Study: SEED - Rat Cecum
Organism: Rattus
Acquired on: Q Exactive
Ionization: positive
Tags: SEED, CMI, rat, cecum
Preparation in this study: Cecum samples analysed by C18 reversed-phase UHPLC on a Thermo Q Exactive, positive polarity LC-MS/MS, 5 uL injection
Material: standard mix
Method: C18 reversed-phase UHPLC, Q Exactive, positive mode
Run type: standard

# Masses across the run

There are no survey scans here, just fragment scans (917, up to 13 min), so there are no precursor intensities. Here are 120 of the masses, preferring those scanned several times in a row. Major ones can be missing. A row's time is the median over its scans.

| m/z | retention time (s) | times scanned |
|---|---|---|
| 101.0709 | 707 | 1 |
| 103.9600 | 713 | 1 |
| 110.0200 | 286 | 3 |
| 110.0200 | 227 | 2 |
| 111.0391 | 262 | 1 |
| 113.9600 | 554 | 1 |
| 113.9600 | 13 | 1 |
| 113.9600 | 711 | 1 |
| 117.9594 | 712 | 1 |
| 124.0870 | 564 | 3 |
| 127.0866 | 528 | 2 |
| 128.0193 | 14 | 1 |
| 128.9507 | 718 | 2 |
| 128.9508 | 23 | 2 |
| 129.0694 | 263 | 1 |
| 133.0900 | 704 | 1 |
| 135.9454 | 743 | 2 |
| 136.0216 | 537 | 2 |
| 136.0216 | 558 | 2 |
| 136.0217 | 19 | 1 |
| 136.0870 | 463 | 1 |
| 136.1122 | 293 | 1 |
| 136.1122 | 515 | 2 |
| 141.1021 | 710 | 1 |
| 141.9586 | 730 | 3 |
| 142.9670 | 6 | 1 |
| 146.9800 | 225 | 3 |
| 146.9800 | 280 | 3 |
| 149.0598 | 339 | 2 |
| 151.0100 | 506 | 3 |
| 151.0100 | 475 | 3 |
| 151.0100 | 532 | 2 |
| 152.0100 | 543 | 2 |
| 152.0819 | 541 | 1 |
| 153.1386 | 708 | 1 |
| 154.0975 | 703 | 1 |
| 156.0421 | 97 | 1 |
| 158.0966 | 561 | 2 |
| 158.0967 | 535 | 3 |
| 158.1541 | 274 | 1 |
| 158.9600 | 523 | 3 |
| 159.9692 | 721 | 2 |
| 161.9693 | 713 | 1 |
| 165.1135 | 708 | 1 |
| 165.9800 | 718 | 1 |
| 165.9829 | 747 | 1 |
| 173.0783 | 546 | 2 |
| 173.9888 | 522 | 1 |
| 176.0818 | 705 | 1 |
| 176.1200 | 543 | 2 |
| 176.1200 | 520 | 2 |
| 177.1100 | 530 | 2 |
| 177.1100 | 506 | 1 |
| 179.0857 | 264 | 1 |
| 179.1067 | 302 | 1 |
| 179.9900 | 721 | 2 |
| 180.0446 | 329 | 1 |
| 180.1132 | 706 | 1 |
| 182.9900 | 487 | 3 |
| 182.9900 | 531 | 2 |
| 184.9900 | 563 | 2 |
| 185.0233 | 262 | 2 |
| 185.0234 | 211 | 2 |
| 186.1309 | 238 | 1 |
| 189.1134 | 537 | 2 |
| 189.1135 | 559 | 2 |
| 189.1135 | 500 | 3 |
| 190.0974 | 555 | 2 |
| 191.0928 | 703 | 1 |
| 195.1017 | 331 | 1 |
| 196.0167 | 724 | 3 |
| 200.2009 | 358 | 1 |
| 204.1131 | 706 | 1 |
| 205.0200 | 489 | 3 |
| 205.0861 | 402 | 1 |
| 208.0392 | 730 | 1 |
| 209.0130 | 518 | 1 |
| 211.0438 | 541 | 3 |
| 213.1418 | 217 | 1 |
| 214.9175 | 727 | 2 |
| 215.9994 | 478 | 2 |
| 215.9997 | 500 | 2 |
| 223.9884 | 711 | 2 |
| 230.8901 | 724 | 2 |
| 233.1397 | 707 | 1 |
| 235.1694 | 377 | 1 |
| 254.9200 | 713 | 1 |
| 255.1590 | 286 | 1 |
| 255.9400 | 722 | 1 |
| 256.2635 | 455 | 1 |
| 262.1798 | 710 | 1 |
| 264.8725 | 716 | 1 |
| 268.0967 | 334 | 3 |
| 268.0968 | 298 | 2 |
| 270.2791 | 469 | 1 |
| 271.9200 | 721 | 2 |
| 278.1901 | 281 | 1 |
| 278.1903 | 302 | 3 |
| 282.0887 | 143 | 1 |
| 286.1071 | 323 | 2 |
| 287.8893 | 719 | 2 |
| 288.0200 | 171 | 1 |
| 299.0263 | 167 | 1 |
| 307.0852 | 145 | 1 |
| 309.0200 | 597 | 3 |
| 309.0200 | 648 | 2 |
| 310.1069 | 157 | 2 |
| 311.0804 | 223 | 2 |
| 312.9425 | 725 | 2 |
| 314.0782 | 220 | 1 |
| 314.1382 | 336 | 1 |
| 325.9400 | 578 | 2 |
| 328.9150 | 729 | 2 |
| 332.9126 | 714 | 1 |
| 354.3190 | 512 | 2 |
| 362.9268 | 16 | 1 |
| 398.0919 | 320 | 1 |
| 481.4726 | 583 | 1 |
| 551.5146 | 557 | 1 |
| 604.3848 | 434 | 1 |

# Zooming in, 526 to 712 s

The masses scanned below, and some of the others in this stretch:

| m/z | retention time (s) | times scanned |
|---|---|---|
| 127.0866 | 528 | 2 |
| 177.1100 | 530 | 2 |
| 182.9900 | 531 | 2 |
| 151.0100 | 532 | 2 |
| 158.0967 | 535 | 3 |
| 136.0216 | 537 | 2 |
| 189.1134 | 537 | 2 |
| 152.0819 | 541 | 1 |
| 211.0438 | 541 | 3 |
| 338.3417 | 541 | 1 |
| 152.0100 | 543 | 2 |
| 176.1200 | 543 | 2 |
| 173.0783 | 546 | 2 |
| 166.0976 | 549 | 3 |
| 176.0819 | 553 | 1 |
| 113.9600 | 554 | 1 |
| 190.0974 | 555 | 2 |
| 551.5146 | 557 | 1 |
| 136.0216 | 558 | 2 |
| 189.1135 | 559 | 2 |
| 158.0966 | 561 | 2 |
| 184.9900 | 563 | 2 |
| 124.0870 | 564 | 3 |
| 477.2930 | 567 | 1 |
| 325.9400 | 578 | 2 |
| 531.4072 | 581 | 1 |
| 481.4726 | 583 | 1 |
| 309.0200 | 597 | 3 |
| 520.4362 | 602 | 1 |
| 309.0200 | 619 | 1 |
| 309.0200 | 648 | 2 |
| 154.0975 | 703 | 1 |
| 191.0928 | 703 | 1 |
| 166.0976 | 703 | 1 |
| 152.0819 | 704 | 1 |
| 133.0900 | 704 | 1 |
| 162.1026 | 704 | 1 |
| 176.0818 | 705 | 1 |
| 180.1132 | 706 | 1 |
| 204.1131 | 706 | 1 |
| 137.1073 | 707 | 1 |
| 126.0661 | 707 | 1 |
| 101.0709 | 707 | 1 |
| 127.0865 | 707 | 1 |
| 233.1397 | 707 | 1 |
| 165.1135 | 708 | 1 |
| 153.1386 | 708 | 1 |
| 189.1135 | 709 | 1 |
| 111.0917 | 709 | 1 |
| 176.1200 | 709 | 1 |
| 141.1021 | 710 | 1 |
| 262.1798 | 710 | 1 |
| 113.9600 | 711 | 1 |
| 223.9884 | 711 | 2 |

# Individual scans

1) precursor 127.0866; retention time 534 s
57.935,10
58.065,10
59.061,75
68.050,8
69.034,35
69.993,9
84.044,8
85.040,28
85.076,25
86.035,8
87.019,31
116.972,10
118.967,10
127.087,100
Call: C6H11N2O+; most likely C6H10N2O as [M+H]+. No structure assigned.
Candidates for C6H10N2O [M+H]+, with the chance of each:
  2,4-dimethyl-4,5-dihydro-1H-pyrimidin-6-one, CC1=NC(C)CC(=O)N1: 0.31
  other: 0.69

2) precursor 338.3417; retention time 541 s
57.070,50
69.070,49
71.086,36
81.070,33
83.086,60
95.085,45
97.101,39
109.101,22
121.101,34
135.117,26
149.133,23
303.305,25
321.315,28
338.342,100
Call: C22H43NO, seen as [M+H]+: FA 22:1 amide.

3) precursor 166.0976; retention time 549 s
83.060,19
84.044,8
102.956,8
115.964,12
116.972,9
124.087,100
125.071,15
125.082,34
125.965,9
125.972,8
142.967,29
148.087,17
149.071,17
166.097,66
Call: C8H12N3O+; most likely C8H11N3O as [M+H]+. No structure assigned.

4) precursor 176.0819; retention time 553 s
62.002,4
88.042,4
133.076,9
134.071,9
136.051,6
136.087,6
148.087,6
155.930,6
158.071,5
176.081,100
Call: C9H10N3O+; most likely C9H9N3O as [M+H]+. No structure assigned.
Candidates for C9H9N3O [M+H]+, with the chance of each:
  2-methyl-3,5-dihydropyrido[2,3-b][1,4]diazepin-4-one, CC1=Nc2cccnc2NC(=O)C1: 0.10
  4-methyl-1,3-dihydropyrido[3,4-b][1,4]diazepin-2-one, CC1=Nc2cnccc2NC(=O)C1: 0.05
  2-methyl-3,5-dihydropyrido[3,4-b][1,4]diazepin-4-one, CC1=Nc2ccncc2NC(=O)C1: 0.03
  other: 0.82

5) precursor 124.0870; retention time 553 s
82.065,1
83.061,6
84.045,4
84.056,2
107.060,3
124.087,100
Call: The ion is C6H10N3+. Likely class: Diazines.

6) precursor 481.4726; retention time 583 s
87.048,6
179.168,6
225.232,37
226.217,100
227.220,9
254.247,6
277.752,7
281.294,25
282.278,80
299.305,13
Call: C30H61N2O2+; most likely C30H60N2O2 as [M+H]+. No structure assigned.
Candidates for C30H60N2O2 [M+H]+, with the chance of each:
  CCCCCCCCCCCCCCCC(=O)NCCNC(=O)CCCCCCCCCCC (in silico): 0.18
  other: 0.82

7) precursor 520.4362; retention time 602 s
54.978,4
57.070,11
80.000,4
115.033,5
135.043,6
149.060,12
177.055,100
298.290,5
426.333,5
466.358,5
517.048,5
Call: C32H58NO4+; most likely C32H54O4 as [M+NH4]+. No structure assigned.

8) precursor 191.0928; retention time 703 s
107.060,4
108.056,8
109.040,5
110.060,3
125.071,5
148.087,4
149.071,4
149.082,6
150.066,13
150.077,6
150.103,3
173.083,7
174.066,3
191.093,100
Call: The ion is C9H11N4O+.

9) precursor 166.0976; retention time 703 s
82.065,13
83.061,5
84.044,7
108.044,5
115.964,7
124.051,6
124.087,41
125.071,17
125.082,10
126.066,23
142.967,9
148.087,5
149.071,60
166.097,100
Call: The ion is C8H12N3O+.

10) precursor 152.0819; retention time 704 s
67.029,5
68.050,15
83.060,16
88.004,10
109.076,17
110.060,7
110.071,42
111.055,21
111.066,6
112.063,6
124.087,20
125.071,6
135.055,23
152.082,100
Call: The ion is C7H10N3O+.

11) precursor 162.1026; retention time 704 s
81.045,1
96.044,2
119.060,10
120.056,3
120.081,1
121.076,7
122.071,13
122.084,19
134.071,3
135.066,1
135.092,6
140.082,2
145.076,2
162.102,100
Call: The ion is C9H12N3+.

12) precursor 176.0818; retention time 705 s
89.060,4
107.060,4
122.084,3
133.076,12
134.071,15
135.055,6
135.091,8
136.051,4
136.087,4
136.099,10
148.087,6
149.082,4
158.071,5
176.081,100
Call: The ion is C9H10N3O+.

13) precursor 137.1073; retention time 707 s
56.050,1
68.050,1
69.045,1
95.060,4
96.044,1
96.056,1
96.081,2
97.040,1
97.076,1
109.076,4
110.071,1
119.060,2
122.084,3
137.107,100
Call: The ion is C8H13N2+. Likely class: Diazines.

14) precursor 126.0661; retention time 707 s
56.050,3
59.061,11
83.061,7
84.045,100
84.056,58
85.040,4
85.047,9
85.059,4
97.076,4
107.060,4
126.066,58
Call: C5H8N3O+; most likely C5H7N3O as [M+H]+. No structure assigned.
Candidates for C5H7N3O [M+H]+, with the chance of each:
  2-amino-4-hydroxy-6-methylpyrimidine, Cc1cc(O)nc(N)n1: 0.28
  other: 0.72

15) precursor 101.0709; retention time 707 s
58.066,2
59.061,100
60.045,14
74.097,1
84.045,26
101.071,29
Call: C4H9N2O+; most likely C4H8N2O as [M+H]+. No structure assigned. Likely class: Carboxylic acids and derivatives.

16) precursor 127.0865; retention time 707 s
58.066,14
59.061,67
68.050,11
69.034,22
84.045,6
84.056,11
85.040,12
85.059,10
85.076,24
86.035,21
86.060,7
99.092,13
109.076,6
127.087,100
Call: C6H11N2O+; most likely C6H10N2O as [M+H]+. No structure assigned.
Candidates for C6H10N2O [M+H]+, with the chance of each:
  2,4-dimethyl-4,5-dihydro-1H-pyrimidin-6-one, CC1=NC(C)CC(=O)N1: 0.33
  other: 0.67

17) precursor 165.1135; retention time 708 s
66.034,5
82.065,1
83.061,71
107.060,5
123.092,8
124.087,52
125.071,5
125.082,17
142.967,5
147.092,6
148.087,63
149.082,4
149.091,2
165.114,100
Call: The ion is C8H13N4+.

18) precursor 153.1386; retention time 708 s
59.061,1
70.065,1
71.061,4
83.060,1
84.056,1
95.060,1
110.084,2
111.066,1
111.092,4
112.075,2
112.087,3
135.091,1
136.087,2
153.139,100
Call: The ion is C9H17N2+.

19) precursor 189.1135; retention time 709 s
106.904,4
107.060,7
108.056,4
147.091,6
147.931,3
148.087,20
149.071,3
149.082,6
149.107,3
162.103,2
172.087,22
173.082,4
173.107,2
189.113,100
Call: The ion is C10H13N4+.

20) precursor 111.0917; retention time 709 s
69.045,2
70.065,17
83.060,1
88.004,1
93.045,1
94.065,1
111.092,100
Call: The ion is C6H11N2+.

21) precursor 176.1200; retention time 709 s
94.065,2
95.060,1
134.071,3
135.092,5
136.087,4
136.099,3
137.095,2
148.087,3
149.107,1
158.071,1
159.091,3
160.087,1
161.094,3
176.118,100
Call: The ion is C10H14N3+.

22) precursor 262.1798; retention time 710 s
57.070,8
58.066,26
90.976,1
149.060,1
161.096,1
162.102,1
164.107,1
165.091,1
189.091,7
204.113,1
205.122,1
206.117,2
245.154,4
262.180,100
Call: The ion is C16H24NO2+.

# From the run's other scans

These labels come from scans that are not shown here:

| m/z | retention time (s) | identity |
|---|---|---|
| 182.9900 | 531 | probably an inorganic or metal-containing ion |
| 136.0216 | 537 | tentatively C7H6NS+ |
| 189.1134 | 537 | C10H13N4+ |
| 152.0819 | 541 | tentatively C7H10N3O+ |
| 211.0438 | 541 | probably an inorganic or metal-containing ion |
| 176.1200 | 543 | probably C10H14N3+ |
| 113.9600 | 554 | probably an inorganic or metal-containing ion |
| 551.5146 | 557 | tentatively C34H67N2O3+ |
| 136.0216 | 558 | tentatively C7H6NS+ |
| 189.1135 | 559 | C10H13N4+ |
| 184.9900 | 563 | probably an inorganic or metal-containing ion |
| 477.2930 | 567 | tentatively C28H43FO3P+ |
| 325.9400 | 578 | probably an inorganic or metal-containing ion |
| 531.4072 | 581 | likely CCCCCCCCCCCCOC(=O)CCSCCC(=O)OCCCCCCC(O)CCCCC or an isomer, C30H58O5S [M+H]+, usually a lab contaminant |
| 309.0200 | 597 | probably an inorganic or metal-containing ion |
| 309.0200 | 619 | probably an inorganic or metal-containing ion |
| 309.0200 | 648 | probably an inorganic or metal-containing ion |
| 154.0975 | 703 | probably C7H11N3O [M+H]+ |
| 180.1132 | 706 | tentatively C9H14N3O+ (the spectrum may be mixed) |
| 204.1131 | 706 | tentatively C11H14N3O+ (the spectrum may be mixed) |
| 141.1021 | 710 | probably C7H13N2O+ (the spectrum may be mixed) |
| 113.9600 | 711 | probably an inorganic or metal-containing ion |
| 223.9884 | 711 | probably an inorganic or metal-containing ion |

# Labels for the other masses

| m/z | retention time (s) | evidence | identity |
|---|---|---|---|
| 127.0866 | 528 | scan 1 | probably C6H10N2O [M+H]+ |
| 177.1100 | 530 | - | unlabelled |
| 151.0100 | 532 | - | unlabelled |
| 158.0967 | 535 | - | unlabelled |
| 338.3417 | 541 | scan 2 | putatively FA 22:1 amide, C22H43NO [M+H]+, usually a lab contaminant |
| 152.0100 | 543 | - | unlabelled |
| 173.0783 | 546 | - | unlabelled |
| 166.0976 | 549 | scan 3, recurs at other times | probably C8H11N3O [M+H]+ (perhaps background, or a peak's tail) |
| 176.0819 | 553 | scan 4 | probably C9H9N3O [M+H]+ |
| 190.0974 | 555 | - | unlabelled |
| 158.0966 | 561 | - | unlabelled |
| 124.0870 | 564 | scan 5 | C6H10N3+ |
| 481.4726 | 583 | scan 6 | probably C30H60N2O2 [M+H]+ |
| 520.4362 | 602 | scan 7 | probably C32H54O4 [M+NH4]+ |
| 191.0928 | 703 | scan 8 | C9H11N4O+ |
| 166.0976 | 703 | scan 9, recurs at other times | C8H12N3O+ (perhaps background, or a peak's tail) |
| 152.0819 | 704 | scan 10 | C7H10N3O+ |
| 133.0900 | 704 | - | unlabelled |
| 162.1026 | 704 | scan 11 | C9H12N3+ |
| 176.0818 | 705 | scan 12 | C9H10N3O+ |
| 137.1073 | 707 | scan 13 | C8H13N2+ |
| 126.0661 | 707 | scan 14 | probably C5H7N3O [M+H]+ |
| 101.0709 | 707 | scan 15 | probably C4H8N2O [M+H]+ |
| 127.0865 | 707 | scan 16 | probably C6H10N2O [M+H]+ |
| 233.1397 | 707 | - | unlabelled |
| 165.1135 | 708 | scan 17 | C8H13N4+ |
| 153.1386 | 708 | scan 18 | C9H17N2+ |
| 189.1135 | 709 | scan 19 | C10H13N4+ |
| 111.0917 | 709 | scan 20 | C6H11N2+ |
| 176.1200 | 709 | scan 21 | C10H14N3+ |
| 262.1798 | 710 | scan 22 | C16H24NO2+ |